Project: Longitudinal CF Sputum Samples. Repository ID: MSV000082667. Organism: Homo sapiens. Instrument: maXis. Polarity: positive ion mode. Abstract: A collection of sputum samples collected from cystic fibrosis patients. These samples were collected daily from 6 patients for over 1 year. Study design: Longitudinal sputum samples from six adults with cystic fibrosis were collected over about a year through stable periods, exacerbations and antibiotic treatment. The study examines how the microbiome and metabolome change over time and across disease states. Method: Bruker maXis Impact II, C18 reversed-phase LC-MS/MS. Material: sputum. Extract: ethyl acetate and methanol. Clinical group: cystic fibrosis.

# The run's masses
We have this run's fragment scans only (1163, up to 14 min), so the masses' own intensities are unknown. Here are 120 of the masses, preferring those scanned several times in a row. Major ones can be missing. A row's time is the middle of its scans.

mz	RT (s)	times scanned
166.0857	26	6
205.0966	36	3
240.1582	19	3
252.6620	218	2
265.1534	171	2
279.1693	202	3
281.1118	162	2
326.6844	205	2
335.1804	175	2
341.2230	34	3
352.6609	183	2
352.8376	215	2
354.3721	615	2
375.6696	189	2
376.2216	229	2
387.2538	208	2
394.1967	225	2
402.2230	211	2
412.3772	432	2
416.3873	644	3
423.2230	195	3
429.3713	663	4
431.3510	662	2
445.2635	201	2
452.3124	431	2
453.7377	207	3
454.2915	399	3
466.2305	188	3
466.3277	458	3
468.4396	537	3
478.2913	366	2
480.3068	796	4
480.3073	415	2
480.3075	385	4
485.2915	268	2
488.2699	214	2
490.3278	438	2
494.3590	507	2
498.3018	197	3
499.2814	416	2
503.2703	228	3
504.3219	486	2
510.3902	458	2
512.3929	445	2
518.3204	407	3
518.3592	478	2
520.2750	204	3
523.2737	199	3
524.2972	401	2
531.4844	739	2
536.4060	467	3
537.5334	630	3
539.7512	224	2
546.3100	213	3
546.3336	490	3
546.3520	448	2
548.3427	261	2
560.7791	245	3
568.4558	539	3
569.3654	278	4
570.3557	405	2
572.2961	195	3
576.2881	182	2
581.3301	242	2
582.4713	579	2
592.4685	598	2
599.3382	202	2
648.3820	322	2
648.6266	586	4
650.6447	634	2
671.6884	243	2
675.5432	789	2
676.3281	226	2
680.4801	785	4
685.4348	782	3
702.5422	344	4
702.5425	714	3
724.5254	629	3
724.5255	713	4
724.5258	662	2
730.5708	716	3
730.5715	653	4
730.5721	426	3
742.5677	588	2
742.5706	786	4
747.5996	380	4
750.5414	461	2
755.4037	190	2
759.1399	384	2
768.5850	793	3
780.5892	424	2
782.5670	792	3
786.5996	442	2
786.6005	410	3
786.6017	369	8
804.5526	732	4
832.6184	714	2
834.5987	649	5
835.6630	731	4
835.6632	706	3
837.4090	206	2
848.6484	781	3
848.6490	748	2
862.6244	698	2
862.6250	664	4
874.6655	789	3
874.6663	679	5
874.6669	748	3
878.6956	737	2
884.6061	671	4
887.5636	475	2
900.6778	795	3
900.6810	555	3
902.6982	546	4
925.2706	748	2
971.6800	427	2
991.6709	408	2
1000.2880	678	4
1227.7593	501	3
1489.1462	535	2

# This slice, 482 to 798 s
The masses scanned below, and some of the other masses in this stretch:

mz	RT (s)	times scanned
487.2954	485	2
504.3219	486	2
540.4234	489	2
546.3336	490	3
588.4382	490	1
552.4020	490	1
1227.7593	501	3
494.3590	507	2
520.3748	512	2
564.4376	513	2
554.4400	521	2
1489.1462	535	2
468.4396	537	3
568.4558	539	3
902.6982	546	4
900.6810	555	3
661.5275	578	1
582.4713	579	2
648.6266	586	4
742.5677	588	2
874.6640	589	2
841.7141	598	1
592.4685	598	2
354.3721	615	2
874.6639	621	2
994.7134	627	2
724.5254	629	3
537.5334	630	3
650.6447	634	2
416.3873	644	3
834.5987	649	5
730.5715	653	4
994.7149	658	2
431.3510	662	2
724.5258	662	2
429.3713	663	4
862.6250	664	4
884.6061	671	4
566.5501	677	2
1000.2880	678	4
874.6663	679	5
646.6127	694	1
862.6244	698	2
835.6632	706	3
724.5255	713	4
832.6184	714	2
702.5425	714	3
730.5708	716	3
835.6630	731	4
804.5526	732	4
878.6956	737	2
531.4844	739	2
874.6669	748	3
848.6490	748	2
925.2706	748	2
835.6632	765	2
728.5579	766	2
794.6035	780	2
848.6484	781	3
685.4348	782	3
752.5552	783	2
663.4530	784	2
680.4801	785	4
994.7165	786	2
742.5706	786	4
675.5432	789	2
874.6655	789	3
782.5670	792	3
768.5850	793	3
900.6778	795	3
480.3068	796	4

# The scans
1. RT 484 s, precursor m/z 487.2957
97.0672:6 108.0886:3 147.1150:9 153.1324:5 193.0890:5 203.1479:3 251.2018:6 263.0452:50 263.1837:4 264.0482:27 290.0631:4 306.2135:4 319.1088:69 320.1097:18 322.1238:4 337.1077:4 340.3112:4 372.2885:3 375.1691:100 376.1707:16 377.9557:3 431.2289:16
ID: Tentative composition C29H44O4P+. This scan alone may not settle the call.

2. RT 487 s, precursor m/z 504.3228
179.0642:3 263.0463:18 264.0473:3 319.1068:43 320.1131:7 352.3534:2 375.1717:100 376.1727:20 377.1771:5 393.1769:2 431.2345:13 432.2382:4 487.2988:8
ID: Tentative composition C29H47NO4P+. This ion alone may not settle the call. (p = 0.73).
Assigned peaks:
- 263.0463: C13H12O4P+
- 375.1717: C21H28O4P+

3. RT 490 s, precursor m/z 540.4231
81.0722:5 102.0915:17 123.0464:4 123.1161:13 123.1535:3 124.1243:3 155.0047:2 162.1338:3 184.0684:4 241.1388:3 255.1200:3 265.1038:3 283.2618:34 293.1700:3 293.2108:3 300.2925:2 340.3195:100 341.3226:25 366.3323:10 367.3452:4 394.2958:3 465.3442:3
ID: Likely formula C31H57NO6 ([M+H]+, ion C31H58NO6+). (p = 0.79). Likely class: Fatty Acyls.
Assigned peaks:
- 102.0915: C5H12NO+
- 123.1161: C9H15+
- 283.2618: C18H35O2+
- 340.3195: C21H42NO2+
Possible structures for C31H57NO6 [M+H]+ (probability):
- CCCCCCCCCCCCCCCC(=O)OCCN1C(C)(C)CC(OC(=O)CCC(=O)O)CC1(C)C (in silico): 23%
- not listed: 77%

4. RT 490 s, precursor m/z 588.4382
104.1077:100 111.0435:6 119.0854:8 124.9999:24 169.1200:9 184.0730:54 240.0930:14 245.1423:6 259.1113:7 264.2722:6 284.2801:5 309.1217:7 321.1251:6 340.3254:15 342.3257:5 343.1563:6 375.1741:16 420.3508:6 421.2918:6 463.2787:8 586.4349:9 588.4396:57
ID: The ion is C32H63NO6P+. This scan alone may not settle the call.

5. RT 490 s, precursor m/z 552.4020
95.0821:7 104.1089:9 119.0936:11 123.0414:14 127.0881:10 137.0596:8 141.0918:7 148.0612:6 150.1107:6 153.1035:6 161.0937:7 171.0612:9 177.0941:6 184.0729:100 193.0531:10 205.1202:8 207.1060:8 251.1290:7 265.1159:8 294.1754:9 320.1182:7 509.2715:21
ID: Tentative composition C28H59NO7P+. (p = 0.79). Likely class: Glycerophospholipids.
Assigned peaks:
- 137.0596: C8H9O2+

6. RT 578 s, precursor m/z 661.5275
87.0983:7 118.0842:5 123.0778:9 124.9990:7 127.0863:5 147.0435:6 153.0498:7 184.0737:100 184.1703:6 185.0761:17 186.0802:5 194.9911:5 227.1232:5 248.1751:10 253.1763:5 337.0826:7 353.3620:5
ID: sphingomyelin; SM 31:1;O2; C36H73N2O6P; [M+H]+.
Assigned peaks:
- 124.9990: C2H6O4P+
- 127.0863: C6H11N2O+
- 147.0435: C9H7O2+
- 248.1751: C16H24O2+•

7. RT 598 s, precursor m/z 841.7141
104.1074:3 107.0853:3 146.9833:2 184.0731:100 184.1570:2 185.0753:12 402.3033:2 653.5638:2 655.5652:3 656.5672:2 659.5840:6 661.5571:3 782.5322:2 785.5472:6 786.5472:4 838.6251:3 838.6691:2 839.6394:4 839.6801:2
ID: Probably SM 44:2;O2, C49H97N2O6P, as [M+H]+. (p = 0.74).
Assigned peaks:
- 659.5840: C38H80N2O4P+

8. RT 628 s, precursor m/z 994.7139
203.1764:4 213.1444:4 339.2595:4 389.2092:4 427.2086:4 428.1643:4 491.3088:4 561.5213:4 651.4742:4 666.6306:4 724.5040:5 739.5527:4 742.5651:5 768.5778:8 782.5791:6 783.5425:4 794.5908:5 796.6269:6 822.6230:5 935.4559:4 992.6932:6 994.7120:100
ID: [M+Na]+ of Hex2Cer 42:2;O2, C54H101NO13. This ion alone may not settle the call. (p = 0.92).
Assigned peaks:
- 213.1444: C10H22NaO3+
- 389.2092: C26H29O3+
- 428.1643: C18H29NaO10+•
- 666.6306: C46H82O2+•
- 739.5527: C39H79O12+
- 742.5651: C38H80NO12+
- 768.5778: C40H82NO12+
- 822.6230: C51H84NO7+
- 994.7120: C54H101NNaO13+ (precursor)

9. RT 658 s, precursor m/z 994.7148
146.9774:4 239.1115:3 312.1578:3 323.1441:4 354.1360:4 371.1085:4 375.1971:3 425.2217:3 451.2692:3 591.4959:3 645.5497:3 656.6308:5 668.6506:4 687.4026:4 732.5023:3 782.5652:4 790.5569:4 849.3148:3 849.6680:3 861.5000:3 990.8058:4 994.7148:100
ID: [M+Na]+ of Hex2Cer 42:2;O2, C54H101NO13. This ion alone may not settle the call. (p = 0.92).
Assigned peaks:
- 239.1115: C9H19O7+
- 312.1578: C19H22NO3+
- 323.1441: C15H24NaO6+
- 354.1360: C11H25NNaO10+
- 375.1971: C16H32NaO8+
- 451.2692: C28H37NO4+•
- 591.4959: C37H67O5+
- 668.6506: C42H86NO4+
- 849.6680: C50H91NO9+•
- 994.7148: C54H101NNaO13+ (precursor)

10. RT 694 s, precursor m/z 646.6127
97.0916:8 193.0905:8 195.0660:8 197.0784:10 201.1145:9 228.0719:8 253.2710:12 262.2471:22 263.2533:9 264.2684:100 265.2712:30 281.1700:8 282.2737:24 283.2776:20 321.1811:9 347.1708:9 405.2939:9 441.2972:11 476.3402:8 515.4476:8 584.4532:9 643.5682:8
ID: The ion is C42H80NO3+. This scan alone may not settle the call. Some main peaks are unassigned, so the spectrum may be mixed.

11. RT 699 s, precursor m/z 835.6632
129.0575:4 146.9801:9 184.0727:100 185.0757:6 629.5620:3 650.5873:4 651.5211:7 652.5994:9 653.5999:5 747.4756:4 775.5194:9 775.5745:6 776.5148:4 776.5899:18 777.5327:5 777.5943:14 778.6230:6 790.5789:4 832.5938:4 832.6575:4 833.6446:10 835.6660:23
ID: Tentative composition C47H93N2NaO6P+. (p = 0.74). Likely class: Sphingolipids.
Assigned peaks:
- 651.5211: C38H72N2O4P+
- 776.5899: C44H84NNaO6P+ (loss of C3H9N)
- 835.6660: C47H93N2NaO6P+ (precursor)

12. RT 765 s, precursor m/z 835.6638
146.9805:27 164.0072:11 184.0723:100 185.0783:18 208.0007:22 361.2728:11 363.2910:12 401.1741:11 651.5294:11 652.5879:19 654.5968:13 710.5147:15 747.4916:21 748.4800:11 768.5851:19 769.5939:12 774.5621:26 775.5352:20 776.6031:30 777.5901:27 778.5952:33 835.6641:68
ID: Tentative composition C49H92N2O6P+. This scan alone may not settle the call. (p = 0.73).
Assigned peaks:
- 208.0007: C5H7NO6P+
- 361.2728: C23H37O3+
- 654.5968: C47H76N+
- 776.6031: C47H85O6P+•
- 777.5901: C45H82N2O6P+ (loss of C4H10)
- 778.5952: C45H83N2O6P+•
- 835.6641: C49H92N2O6P+ (precursor)

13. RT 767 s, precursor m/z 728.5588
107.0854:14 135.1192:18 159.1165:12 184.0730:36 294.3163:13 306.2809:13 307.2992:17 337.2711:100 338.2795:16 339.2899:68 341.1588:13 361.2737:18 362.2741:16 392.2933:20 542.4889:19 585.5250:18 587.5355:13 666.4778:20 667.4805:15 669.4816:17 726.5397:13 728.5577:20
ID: Tentative composition C41H79NO7P+.

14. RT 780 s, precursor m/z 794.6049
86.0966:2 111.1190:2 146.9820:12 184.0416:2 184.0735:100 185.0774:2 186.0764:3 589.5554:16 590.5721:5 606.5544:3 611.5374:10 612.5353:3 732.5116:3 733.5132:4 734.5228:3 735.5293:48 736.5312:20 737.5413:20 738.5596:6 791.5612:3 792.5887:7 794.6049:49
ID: Probably PC O-38:5, C46H84NO7P, as [M+H]+. This scan alone may not settle the call. (p = 0.79).
Assigned peaks:
- 611.5374: C41H71O3+
- 735.5293: C43H76O7P+ (loss of C3H9N)
- 794.6049: C46H85NO7P+ (precursor)

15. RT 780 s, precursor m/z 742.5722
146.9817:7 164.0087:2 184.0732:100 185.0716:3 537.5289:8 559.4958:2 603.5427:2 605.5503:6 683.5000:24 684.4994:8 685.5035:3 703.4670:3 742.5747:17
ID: Probably PC O-34:3, C42H80NO7P, as [M+H]+. (p = 0.77).
Assigned peaks:
- 683.5000: C39H72O7P+ (loss of C3H9N)
- 742.5747: C42H81NO7P+ (precursor)

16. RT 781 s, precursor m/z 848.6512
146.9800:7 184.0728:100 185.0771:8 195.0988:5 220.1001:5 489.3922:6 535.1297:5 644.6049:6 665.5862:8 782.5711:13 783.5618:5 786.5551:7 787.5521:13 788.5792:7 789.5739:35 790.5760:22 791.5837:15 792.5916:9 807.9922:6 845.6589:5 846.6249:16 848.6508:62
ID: Probably PC O-42:6, C50H90NO7P, as [M+H]+. (p = 0.74).
Assigned peaks:
- 489.3922: C31H53O4+
- 789.5739: C47H82O7P+ (loss of C3H9N)
- 848.6508: C50H91NO7P+ (precursor)

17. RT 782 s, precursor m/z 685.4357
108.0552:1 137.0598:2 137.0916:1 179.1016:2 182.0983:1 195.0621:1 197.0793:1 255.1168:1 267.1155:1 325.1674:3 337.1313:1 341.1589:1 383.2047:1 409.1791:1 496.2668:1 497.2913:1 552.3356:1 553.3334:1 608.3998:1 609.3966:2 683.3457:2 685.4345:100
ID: Tentative composition C42H63NaO4P+. This scan alone may not settle the call.

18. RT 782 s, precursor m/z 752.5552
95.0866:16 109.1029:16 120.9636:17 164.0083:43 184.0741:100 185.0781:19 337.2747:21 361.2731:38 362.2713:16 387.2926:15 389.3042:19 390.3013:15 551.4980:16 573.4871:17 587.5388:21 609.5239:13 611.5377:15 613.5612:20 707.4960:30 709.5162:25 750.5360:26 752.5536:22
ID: The ion is C43H79NO7P+. This scan alone may not settle the call. (p = 0.90).
Assigned peaks:
- 337.2747: C24H35N+•
- 361.2731: C23H37O3+
- 389.3042: C25H41O3+
- 573.4871: C37H65O4+
- 587.5388: C39H71O3+
- 611.5377: C41H71O3+
- 707.4960: C41H72O7P+ (loss of C2H7N)
- 709.5162: C41H74O7P+ (loss of C2H5N)
- 752.5536: C43H79NO7P+ (precursor)

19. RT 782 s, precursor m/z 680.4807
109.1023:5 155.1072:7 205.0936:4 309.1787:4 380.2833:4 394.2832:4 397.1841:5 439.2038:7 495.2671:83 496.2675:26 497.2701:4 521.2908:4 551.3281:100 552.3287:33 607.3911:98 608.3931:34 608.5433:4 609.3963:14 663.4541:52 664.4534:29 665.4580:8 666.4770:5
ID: Tentative composition C42H67NO4P+. This scan alone may not settle the call.

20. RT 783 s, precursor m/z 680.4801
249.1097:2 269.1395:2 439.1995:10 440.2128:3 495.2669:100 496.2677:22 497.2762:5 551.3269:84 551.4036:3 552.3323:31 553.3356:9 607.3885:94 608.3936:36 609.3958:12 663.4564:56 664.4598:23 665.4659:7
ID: Tentative composition C42H67NO4P+.

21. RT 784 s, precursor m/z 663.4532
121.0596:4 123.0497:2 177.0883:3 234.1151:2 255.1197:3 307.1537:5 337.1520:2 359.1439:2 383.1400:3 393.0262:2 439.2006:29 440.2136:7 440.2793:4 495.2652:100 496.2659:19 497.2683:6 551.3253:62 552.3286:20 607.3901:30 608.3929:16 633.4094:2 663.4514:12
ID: Tentatively Tris(2,4-di-tert-butylphenyl)phosphate, CC(C)(C)c1ccc(OP(=O)(Oc2ccc(C(C)(C)C)cc2C(C)(C)C)Oc2ccc(C(C)(C)C)cc2C(C)(C)C)c(C(C)(C)C)c1 (C42H63O4P, [M+H]+). (p = 0.61). Likely class: Organic phosphoric acids and derivatives.
Assigned peaks:
- 439.2006: C26H32O4P+
- 495.2652: C30H40O4P+
- 551.3253: C34H48O4P+
- 607.3901: C38H56O4P+ (loss of C4H8)
- 663.4514: C42H64O4P+ (precursor)
Possible structures for C42H63O4P [M+H]+ (probability):
- Tris(2,4-di-tert-butylphenyl)phosphate, CC(C)(C)c1ccc(OP(=O)(Oc2ccc(C(C)(C)C)cc2C(C)(C)C)Oc2ccc(C(C)(C)C)cc2C(C)(C)C)c(C(C)(C)C)c1: 61%
- not listed: 39%

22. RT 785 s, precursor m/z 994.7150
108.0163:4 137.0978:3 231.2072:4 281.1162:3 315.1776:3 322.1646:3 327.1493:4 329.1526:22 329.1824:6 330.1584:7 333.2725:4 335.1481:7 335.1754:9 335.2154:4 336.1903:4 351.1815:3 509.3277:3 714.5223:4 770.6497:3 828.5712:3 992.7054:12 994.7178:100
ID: A weak lead: Hex2Cer 42:2;O2, C54H101NO13, [M+Na]+. This ion alone may not settle the call. (p = 0.63).
Assigned peaks:
- 281.1162: C18H17O3+
- 315.1776: C14H28NaO6+
- 322.1646: C17H24NO5+
- 329.1526: C23H21O2+
- 329.1824: C16H27NO6+•
- 335.1481: C18H23O6+
- 351.1815: C22H25NO3+•
- 509.3277: C35H43NO2+•
- 770.6497: C45H88NO8+
- 994.7178: C54H101NNaO13+ (precursor)

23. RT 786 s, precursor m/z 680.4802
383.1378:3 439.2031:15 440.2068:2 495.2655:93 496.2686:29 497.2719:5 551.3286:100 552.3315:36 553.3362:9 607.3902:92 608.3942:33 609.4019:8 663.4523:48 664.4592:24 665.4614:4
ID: Appears at about the same time as scan 21, and together they fit one molecule, C42H63O4P, as [M+H]+ there and [M+NH4]+ here. So this ion is probably C42H67NO4P+.
Assigned peaks:
- 495.2655: C30H40O4P+
- 607.3902: C38H56O4P+ (loss of C4H11N)
- 663.4523: C42H64O4P+ (loss of NH3)
- 664.4592: C42H65O4P+•

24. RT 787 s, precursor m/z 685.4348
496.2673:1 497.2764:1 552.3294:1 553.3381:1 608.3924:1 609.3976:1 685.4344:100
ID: Comes out with scan 21, and the two masses fit one molecule, C42H63O4P, as [M+H]+ there and [M+Na]+ here. So this ion is probably C42H63NaO4P+.

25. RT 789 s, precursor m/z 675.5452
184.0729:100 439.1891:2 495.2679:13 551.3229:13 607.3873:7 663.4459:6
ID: Likely formula C37H75N2O6P ([M+H]+, ion C37H76N2O6P+). (p = 0.96)

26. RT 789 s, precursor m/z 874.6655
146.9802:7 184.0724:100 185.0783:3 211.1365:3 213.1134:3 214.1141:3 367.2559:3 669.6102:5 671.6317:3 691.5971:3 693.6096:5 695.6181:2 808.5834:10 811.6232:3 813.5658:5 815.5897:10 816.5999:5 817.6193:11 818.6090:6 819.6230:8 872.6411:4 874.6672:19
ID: Probably PC O-44:7, C52H92NO7P, as [M+H]+. (p = 0.74).
Assigned peaks:
- 815.5897: C49H84O7P+ (loss of C3H9N)
- 819.6230: C49H88O7P+ (loss of C3H5N)
- 874.6672: C52H93NO7P+ (precursor)

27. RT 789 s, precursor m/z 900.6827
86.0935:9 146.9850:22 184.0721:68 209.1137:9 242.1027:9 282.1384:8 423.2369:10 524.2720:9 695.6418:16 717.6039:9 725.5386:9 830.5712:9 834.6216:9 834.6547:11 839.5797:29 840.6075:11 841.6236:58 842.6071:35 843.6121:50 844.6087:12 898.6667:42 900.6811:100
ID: Tentative composition C52H96NNaO7P+. This ion alone may not settle the call.

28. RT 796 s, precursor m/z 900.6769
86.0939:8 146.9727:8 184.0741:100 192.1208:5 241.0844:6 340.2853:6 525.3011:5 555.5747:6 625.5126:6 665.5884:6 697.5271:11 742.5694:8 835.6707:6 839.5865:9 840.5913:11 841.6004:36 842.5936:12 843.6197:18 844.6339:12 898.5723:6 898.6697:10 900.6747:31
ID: Tentative composition C52H96NNaO7P+. This ion alone may not settle the call. (p = 0.77).
Assigned peaks:
- 241.0844: C15H13O3+
- 697.5271: C42H75NaO4P+
- 843.6197: C49H89NaO7P+ (loss of C3H7N)
- 900.6747: C52H96NNaO7P+ (precursor)

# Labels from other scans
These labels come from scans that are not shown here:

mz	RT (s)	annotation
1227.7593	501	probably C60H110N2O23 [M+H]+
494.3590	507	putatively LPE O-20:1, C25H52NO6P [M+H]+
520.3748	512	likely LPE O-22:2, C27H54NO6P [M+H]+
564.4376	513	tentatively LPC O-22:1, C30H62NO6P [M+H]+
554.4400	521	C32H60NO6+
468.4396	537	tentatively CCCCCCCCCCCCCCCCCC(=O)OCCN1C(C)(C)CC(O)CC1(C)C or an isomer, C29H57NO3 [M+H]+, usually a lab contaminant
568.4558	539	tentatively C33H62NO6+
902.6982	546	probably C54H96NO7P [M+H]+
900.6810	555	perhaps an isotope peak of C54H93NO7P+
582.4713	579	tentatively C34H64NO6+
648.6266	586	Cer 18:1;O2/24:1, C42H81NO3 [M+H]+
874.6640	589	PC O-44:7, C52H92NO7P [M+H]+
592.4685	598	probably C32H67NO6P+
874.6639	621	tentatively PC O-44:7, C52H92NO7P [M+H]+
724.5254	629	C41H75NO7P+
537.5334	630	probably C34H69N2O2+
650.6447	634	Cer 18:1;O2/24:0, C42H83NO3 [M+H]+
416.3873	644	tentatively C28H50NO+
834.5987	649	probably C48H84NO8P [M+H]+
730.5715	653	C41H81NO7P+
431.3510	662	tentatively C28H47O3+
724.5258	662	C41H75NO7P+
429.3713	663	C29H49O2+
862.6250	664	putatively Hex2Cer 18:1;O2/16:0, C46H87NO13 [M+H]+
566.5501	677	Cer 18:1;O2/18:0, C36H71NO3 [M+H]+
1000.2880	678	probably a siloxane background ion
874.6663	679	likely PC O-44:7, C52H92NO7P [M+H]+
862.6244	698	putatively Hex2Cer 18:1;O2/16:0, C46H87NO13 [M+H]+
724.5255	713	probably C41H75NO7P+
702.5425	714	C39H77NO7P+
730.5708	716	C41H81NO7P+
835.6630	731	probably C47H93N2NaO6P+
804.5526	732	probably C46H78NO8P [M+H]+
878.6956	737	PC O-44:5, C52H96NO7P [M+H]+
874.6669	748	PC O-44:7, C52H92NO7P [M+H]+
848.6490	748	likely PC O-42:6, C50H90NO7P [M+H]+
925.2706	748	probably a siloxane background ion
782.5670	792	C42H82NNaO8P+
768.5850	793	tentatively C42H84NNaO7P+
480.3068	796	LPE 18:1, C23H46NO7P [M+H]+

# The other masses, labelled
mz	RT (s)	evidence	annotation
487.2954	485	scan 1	tentatively C29H44O4P+
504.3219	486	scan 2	tentatively C29H47NO4P+
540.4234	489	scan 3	probably C31H57NO6 [M+H]+
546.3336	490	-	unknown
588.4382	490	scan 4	probably C32H63NO6P+
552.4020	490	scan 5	tentatively C28H59NO7P+
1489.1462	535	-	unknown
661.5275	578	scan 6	SM 31:1;O2, C36H73N2O6P [M+H]+
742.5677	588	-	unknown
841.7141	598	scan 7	likely SM 44:2;O2, C49H97N2O6P [M+H]+
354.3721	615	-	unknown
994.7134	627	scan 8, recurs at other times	likely Hex2Cer 42:2;O2, C54H101NO13 [M+Na]+ (perhaps background, or a peak's tail)
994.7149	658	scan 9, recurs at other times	likely Hex2Cer 42:2;O2, C54H101NO13 [M+Na]+ (perhaps background, or a peak's tail)
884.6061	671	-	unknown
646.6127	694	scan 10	probably C42H80NO3+ (the spectrum may be mixed)
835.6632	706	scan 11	tentatively C47H93N2NaO6P+
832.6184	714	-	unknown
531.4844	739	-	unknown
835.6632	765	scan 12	tentatively C49H92N2O6P+
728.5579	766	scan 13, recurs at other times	tentatively C41H79NO7P+ (perhaps background, or a peak's tail)
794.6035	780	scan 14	likely PC O-38:5, C46H84NO7P [M+H]+
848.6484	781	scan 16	likely PC O-42:6, C50H90NO7P [M+H]+
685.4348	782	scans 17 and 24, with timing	probably [M+Na]+ of the molecule that gives 663.4530 (tentatively Tris(2,4-di-tert-butylphenyl)phosphate), usually a lab contaminant
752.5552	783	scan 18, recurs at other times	probably C43H79NO7P+ (perhaps background, or a peak's tail)
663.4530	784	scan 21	tentatively Tris(2,4-di-tert-butylphenyl)phosphate, C42H63O4P [M+H]+, usually a lab contaminant
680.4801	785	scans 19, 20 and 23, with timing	probably [M+NH4]+ of the molecule that gives 663.4530 (tentatively Tris(2,4-di-tert-butylphenyl)phosphate), usually a lab contaminant
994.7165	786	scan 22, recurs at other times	tentatively Hex2Cer 42:2;O2, C54H101NO13 [M+Na]+ (perhaps background, or a peak's tail)
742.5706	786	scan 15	likely PC O-34:3, C42H80NO7P [M+H]+
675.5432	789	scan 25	probably C37H75N2O6P [M+H]+
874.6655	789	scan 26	likely PC O-44:7, C52H92NO7P [M+H]+
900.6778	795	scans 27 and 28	tentatively C52H96NNaO7P+

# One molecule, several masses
- At 784 s, 3 masses probably come from one molecule, tentatively Tris(2,4-di-tert-butylphenyl)phosphate (C42H63O4P), usually a lab contaminant: 663.4530 [M+H]+, 685.4348 [M+Na]+ and 680.4801 [M+NH4]+.